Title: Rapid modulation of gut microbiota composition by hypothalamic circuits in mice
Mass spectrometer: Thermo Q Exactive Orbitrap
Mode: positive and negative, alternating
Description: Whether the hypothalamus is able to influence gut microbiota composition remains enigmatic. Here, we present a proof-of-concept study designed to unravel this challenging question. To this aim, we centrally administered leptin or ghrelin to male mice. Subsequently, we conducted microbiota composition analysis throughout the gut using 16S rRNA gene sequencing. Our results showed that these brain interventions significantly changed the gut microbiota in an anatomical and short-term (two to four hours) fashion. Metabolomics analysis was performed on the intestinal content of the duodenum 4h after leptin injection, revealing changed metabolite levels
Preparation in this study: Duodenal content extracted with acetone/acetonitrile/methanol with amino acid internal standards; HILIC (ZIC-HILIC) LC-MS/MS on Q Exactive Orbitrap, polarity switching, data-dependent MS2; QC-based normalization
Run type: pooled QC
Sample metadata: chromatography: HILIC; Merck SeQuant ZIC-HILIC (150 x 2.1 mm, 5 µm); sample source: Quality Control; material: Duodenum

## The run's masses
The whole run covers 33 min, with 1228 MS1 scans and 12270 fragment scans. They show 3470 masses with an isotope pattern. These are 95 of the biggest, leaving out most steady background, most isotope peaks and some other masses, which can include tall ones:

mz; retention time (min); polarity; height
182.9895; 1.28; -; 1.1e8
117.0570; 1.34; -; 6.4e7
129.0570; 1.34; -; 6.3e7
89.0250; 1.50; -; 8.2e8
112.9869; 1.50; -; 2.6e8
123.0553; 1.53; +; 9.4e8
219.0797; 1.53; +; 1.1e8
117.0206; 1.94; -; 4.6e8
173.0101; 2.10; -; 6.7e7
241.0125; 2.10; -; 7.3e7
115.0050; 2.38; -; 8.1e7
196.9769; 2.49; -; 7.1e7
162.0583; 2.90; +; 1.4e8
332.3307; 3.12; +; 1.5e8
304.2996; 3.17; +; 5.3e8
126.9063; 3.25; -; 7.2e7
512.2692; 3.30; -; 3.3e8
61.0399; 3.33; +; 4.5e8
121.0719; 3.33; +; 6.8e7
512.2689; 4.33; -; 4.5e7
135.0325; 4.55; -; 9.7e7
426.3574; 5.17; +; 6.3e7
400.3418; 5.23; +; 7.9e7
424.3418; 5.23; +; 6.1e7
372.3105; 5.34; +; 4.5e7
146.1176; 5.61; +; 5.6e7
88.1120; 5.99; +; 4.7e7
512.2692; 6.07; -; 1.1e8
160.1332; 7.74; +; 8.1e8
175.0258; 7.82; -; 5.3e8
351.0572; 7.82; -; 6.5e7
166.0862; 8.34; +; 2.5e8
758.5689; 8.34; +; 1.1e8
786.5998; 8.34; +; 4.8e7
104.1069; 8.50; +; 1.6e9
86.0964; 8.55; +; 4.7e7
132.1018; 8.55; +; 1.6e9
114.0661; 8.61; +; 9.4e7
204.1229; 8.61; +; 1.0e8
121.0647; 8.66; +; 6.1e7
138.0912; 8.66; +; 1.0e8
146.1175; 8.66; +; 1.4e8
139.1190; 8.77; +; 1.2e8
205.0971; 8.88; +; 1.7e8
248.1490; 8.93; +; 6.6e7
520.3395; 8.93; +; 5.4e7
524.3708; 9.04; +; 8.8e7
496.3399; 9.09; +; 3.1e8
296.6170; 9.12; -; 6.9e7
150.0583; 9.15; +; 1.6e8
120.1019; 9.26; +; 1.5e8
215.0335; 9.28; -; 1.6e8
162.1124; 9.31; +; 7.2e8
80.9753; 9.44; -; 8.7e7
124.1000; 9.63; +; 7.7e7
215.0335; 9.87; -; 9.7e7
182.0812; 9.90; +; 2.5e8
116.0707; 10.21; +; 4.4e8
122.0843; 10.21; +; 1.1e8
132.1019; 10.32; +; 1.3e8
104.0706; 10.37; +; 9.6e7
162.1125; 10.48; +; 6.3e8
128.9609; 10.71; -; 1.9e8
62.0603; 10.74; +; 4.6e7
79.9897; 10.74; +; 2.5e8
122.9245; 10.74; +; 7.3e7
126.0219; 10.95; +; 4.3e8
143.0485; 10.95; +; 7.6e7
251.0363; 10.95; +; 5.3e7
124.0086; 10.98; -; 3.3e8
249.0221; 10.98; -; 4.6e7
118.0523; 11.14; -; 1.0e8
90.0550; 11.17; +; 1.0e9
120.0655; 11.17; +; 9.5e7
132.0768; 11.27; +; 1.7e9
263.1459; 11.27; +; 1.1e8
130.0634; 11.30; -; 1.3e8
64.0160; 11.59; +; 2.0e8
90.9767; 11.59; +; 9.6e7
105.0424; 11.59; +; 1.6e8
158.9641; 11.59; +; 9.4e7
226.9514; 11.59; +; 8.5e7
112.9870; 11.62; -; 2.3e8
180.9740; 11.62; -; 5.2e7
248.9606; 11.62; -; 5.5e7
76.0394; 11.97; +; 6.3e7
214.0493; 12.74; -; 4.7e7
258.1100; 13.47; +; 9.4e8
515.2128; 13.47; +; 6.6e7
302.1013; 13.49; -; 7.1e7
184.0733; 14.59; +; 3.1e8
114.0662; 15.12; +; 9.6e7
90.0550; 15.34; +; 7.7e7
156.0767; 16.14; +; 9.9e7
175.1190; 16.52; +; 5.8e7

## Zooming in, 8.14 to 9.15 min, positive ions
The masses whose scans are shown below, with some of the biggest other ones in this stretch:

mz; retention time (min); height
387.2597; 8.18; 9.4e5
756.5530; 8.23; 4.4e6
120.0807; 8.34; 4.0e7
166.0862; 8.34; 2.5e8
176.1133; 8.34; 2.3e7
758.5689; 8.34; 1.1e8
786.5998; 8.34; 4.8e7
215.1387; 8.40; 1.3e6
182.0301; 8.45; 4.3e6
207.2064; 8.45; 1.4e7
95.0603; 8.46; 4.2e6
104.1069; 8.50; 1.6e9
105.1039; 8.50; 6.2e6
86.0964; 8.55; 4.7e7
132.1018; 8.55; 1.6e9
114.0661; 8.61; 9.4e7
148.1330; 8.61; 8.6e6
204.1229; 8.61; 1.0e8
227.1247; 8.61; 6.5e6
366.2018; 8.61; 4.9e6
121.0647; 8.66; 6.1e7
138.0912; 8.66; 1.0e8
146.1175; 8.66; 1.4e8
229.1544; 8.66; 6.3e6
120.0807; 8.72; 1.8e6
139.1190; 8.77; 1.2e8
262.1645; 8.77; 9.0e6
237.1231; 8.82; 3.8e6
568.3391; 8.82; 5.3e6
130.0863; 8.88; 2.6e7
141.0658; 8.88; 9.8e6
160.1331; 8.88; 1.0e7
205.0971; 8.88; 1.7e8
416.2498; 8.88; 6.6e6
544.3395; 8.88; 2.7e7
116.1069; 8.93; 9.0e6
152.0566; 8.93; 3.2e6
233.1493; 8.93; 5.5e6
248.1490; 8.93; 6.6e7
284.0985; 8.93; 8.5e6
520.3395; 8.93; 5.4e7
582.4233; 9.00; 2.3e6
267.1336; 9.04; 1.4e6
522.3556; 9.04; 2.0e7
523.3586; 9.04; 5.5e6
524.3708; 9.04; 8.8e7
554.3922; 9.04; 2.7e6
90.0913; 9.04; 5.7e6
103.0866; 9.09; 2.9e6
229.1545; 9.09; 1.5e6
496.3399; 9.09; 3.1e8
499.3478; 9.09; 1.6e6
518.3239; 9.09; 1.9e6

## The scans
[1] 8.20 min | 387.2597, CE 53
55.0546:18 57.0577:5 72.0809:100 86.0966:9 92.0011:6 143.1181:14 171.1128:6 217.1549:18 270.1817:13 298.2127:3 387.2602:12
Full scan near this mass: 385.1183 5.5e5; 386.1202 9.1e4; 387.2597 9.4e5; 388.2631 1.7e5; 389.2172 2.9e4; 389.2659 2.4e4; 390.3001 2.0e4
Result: C18H35N4O5+; most likely C18H34N4O5 as [M+H]+. No structure assigned. Confidence 0.93. Likely class: Polypeptides. A better scan would help confirm this.
Annotated peaks:
  387.2602 = C18H35N4O5+ precursor
  270.1817 = C13H24N3O3+
  217.1549 = C10H21N2O3+
  171.1128 = C8H15N2O2+
  143.1181 = C7H15N2O+
  86.0966 = C5H12N+
  72.0809 = C4H10N+
  55.0546 = C4H7+

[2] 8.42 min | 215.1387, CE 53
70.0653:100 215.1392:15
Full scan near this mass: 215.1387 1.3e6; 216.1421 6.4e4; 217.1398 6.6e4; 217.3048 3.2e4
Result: C10H19N2O3+; most likely C10H18N2O3 as [M+H]+. No structure assigned. A better scan would help confirm this. Confidence 0.80.
Annotated peaks:
  215.1392 = C10H19N2O3+ precursor
  70.0653 = C4H8N+
Candidates for C10H18N2O3 [M+H]+, with the chance of each:
  13% H-Pro-Val-OH, CC(C)C(NC(=O)C1CCCN1)C(=O)O
  87% other

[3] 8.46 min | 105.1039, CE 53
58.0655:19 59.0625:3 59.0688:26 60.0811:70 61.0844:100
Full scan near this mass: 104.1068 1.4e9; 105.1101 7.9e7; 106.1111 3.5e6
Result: Small ions: 60.0811 C3H10N+, 58.0655 C3H8N+. Formula: undetermined. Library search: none. The spectrum may be mixed.

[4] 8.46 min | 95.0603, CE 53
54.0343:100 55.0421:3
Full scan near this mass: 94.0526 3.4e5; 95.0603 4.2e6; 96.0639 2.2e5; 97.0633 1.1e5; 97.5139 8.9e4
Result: The ion is C5H7N2+. Possibly formed in the source. Confidence 1.00.
Annotated peaks:
  54.0343 = C3H4N+ (C2H3N lost)

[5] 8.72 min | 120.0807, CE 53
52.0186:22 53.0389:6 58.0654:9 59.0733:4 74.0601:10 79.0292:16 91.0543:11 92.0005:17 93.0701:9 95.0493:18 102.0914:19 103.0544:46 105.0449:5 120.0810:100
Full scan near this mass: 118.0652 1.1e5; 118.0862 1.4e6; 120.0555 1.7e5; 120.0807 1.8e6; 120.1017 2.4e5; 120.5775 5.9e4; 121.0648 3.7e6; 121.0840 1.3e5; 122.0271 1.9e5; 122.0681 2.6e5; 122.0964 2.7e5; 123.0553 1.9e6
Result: The ion is C8H10N+.

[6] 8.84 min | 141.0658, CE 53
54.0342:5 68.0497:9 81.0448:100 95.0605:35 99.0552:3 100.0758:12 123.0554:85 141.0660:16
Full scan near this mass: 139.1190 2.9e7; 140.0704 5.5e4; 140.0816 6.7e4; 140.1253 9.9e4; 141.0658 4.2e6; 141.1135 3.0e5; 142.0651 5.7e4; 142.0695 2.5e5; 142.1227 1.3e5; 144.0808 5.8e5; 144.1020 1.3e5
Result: [M+H]+ of C6H8N2O2; best candidate, uncertain: imidazole propionate, O=C(O)CCc1c[nH]cn1. Confidence 0.53.
Annotated peaks:
  141.0660 = C6H9N2O2+ precursor
  123.0554 = C6H7N2O+ (H2O lost)
  95.0605 = C5H7N2+ (CH2O2 lost)
  81.0448 = C4H5N2+ (C2H4O2 lost)
  68.0497 = C4H6N+ (C2H3NO2 lost)
  54.0342 = C3H4N+ (C3H5NO2 lost)
Candidates for C6H8N2O2 [M+H]+, with the chance of each:
  53% imidazole propionate, O=C(O)CCc1c[nH]cn1
  5% 2-(1,2-dihydropyrazin-2-yl)acetic acid, O=C(O)CC1C=NC=CN1
  42% other

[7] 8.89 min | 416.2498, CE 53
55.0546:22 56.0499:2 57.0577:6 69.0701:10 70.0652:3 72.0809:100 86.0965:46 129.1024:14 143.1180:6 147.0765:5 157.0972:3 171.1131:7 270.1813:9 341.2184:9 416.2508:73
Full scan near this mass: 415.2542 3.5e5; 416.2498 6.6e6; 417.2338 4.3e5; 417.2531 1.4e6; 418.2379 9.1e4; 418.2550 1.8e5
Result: [M+H]+ of C18H33N5O6; a weak lead is CCC(C)C(N)C(=O)NCC(=O)NC(C(=O)NC(C)C(=O)NCC(=O)O)C(C)C or something close to it. Confidence 0.54. Likely class: Polypeptides.
Annotated peaks:
  416.2508 = C18H34N5O6+ precursor
  341.2184 = C16H29N4O4+ (C2H5NO2 lost)
  270.1813 = C13H24N3O3+
  171.1131 = C8H15N2O2+
  147.0765 = C5H11N2O3+
  143.1180 = C7H15N2O+
  129.1024 = C6H13N2O+
  86.0965 = C5H12N+
  72.0809 = C4H10N+
  69.0701 = C5H9+
  55.0546 = C4H7+

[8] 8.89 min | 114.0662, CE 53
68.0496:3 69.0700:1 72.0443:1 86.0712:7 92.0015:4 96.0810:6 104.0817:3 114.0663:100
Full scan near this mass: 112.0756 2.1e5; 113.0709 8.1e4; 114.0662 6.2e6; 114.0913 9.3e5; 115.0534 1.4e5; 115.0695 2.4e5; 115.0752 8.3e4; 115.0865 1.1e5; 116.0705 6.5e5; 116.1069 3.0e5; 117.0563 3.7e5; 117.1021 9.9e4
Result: C4H8N3O+; most likely C4H7N3O as [M+H]+. No structure assigned.

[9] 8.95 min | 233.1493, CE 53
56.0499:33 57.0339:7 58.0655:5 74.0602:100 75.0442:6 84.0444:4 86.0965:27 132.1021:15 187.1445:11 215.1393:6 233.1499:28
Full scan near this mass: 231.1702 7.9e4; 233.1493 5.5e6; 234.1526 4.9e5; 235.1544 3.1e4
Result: C10H21N2O4+; most likely C10H20N2O4 as [M+H]+. No structure assigned. Confidence 0.99.
Annotated peaks:
  233.1499 = C10H21N2O4+ precursor
  215.1393 = C10H19N2O3+ (H2O lost)
  187.1445 = C9H19N2O2+ (CH2O2 lost)
  132.1021 = C6H14NO2+
  86.0965 = C5H12N+
  75.0442 = C3H7O2+
  74.0602 = C3H8NO+
  58.0655 = C3H8N+
  57.0339 = C3H5O+
  56.0499 = C3H6N+

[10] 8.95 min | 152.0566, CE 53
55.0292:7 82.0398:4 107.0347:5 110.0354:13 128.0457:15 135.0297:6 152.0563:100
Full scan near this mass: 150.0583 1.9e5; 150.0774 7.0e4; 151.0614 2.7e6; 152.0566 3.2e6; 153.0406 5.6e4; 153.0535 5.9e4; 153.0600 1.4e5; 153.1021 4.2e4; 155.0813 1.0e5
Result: The ion is C5H6N5O+. Confidence 1.00.
Annotated peaks:
  152.0563 = C5H6N5O+ precursor
  135.0297 = C5H3N4O+ (NH3 lost)
  110.0354 = C4H4N3O+ (CH2N2 lost)
  107.0347 = C4H3N4+ (CH3NO lost)
  82.0398 = C3H4N3+ (C2H2N2O lost)
  55.0292 = C2H3N2+ (C3H3N3O lost)

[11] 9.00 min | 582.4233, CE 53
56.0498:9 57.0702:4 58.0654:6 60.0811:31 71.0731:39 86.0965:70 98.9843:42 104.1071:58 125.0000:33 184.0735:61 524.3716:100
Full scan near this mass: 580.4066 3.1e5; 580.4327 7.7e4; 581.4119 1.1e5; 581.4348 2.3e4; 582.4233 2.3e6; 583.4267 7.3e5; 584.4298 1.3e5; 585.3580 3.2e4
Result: Small ions: 104.1071 C5H14NO+, 86.0965 C5H12N+, 60.0811 C3H10N+, 58.0654 C3H8N+, 56.0498 C3H6N+. Commonly read as 104.1071 (choline), though other structures fit. Formula: undetermined. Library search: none.

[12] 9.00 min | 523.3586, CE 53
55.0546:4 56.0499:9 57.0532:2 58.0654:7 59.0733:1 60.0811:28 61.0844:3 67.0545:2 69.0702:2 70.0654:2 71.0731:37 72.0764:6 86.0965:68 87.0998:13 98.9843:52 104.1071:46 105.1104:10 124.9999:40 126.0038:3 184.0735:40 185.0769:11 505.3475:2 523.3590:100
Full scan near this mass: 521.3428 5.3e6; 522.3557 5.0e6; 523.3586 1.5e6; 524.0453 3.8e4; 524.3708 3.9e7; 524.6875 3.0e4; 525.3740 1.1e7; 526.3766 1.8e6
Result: The ion is C26H53NO7P+. Confidence 0.98. Likely class: Glycerophospholipids. The selected precursor is its M+1 isotope peak.

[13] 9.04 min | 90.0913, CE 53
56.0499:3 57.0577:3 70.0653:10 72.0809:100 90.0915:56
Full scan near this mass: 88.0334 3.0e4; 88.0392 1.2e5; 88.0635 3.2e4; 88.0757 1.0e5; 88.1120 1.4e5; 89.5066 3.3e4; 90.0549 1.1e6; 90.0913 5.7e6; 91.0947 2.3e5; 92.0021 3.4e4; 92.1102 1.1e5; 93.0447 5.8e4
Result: [M+H]+ of C4H11NO, probably Dimethylethanolamine, CN(C)CCO. Confidence 0.77. Likely class: Organonitrogen compounds.
Annotated peaks:
  90.0915 = C4H12NO+ precursor
  72.0809 = C4H10N+ (H2O lost)
Candidates for C4H11NO [M+H]+, with the chance of each:
  77% Dimethylethanolamine, CN(C)CCO
  23% other

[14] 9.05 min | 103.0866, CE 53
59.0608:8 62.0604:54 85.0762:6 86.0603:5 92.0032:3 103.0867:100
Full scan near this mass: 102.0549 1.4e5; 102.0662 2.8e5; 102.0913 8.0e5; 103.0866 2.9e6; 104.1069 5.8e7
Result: The ion is C4H11N2O+. Confidence 1.00.
Annotated peaks:
  103.0867 = C4H11N2O+ precursor
  86.0603 = C4H8NO+ (NH3 lost)
  85.0762 = C4H9N2+ (H2O lost)
  62.0604 = C2H8NO+ (C2H3N lost)
  59.0608 = C2H7N2+ (C2H4O lost)

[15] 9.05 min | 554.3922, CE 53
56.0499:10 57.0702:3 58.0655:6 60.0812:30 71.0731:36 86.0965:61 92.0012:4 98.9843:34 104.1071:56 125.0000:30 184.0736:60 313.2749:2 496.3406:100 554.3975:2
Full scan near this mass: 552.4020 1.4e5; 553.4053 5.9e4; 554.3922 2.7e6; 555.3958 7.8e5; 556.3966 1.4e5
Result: Best ion formula, uncertain: C26H57N3O7P+. A better scan would help confirm this. Confidence 0.71.
Annotated peaks:
  554.3975 = C26H57N3O7P+ precursor
  496.3406 = C24H51NO7P+ (C2H6N2 lost)
  184.0736 = C5H15NO4P+
  125.0000 = C2H6O4P+
  104.1071 = C5H14NO+
  98.9843 = H4O4P+
  86.0965 = C5H12N+
  60.0812 = C3H10N+
  58.0655 = C3H8N+
  56.0499 = C3H6N+

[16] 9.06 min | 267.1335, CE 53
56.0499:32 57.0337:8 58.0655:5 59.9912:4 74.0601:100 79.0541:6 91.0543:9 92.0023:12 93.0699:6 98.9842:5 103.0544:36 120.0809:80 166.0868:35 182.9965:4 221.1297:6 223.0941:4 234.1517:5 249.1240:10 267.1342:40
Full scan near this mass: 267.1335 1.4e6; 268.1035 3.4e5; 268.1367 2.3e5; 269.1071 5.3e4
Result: Level 3: C13H18N2O4 | [M+H]+ | H-Thr-Phe-OH or isomer | CC(O)C(N)C(=O)NC(Cc1ccccc1)C(=O)O.
Annotated peaks:
  267.1342 = C13H19N2O4+ precursor
  249.1240 = C13H17N2O3+ (H2O lost)
  221.1297 = C12H17N2O2+ (CH2O2 lost)
  166.0868 = C9H12NO2+
  120.0809 = C8H10N+
  91.0543 = C7H7+
  74.0601 = C3H8NO+
  58.0655 = C3H8N+
  57.0337 = C3H5O+
  56.0499 = C3H6N+

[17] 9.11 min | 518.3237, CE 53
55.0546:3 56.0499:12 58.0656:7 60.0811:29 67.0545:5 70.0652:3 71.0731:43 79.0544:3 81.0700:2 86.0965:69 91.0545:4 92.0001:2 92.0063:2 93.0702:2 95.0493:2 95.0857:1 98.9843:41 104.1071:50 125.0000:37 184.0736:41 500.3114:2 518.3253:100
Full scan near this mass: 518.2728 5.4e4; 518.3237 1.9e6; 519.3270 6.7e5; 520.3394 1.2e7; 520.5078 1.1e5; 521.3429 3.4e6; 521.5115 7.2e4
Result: The ion is C26H49NO7P+. Confidence 0.99. Likely class: Glycerophospholipids.
Annotated peaks:
  518.3253 = C26H49NO7P+ precursor
  184.0736 = C5H15NO4P+
  125.0000 = C2H6O4P+
  104.1071 = C5H14NO+
  98.9843 = H4O4P+
  91.0545 = C7H7+
  86.0965 = C5H12N+
  79.0544 = C6H7+
  70.0652 = C4H8N+
  67.0545 = C5H7+
  60.0811 = C3H10N+
  58.0656 = C3H8N+
  56.0499 = C3H6N+

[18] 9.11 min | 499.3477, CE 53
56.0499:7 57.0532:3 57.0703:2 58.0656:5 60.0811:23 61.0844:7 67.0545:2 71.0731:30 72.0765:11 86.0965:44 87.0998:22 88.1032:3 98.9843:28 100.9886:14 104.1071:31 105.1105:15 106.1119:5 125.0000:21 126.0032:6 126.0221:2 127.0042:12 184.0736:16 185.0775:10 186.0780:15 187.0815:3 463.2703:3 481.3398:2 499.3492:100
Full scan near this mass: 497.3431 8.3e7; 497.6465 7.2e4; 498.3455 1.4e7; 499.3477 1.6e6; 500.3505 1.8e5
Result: Small ions: 104.1071 C5H14NO+, 86.0965 C5H12N+, 60.0811 C3H10N+, 58.0656 C3H8N+, 57.0703 C4H9+, 56.0499 C3H6N+. Commonly read as 104.1071 (choline), though other structures fit. Formula: undetermined. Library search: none.

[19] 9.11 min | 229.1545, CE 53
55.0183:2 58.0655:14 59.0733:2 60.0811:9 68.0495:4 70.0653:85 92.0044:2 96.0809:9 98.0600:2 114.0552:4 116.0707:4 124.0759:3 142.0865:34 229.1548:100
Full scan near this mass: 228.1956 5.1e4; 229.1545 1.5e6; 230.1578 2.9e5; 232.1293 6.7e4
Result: The ion is C11H21N2O3+. Confidence 0.99. Likely class: Carboxylic acids and derivatives.
Annotated peaks:
  229.1548 = C11H21N2O3+ precursor
  142.0865 = C7H12NO2+ (C4H9NO lost)
  116.0707 = C5H10NO2+
  114.0552 = C5H8NO2+
  96.0809 = C6H10N+
  70.0653 = C4H8N+
  68.0495 = C4H6N+
  60.0811 = C3H10N+
  58.0655 = C3H8N+

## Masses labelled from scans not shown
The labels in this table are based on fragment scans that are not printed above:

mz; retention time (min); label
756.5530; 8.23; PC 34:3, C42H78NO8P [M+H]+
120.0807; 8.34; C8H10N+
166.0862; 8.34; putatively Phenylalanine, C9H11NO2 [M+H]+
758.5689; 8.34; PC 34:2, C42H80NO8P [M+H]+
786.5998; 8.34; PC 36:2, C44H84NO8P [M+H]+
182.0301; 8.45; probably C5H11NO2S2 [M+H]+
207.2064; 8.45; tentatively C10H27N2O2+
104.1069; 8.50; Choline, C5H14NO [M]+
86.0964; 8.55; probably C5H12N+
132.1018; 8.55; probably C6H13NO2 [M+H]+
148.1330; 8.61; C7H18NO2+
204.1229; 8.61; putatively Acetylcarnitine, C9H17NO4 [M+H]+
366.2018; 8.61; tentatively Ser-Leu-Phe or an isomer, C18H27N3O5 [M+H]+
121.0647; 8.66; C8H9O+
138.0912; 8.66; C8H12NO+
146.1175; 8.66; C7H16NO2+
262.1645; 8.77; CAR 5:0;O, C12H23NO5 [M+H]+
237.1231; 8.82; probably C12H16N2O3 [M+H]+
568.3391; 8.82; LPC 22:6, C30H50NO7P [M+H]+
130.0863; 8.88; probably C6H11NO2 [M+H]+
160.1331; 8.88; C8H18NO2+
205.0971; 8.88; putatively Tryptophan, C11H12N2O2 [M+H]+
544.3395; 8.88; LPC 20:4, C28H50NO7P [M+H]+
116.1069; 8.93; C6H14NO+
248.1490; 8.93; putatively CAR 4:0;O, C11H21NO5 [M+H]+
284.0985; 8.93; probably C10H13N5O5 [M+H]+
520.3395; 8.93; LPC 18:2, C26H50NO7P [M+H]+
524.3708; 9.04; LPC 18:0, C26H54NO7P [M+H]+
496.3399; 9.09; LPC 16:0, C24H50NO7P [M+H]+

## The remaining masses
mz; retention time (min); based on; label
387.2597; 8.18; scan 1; probably C18H34N4O5 [M+H]+
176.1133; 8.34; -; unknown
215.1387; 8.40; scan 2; probably C10H18N2O3 [M+H]+
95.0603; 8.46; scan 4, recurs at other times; C5H7N2+ (perhaps background, or a peak's tail)
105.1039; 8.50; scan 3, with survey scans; probably an isotope peak of 104.1069
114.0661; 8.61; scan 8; probably C4H7N3O [M+H]+
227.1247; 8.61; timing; probably [2M+H]+ of the molecule that gives 114.0661 (C4H7N3O)
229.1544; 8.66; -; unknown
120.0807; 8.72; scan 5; probably C8H10N+
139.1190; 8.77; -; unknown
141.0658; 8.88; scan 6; tentatively imidazole propionate, C6H8N2O2 [M+H]+
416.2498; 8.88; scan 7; tentatively CCC(C)C(N)C(=O)NCC(=O)NC(C(=O)NC(C)C(=O)NCC(=O)O)C(C)C or an isomer, C18H33N5O6 [M+H]+
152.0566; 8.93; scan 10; C5H6N5O+
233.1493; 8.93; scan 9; probably C10H20N2O4 [M+H]+
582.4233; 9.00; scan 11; unknown
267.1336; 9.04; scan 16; tentatively H-Thr-Phe-OH or an isomer, C13H18N2O4 [M+H]+
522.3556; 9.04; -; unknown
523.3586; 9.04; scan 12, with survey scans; probably an isotope peak of 522.3556
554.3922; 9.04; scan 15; tentatively C26H57N3O7P+
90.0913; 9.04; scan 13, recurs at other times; likely Dimethylethanolamine, C4H11NO [M+H]+ (perhaps background, or a peak's tail)
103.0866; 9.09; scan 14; C4H11N2O+
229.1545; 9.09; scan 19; C11H21N2O3+
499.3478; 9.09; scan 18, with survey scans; probably an isotope peak of 496.3399
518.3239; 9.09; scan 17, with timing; C26H49NO7P+, though it may just be [M+Na]+ of the molecule that gives 496.3399 (LPC 16:0)

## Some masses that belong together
- At 8.61 min, 2 masses probably come from one molecule, C4H7N3O: 114.0661 [M+H]+ and 227.1247 [2M+H]+.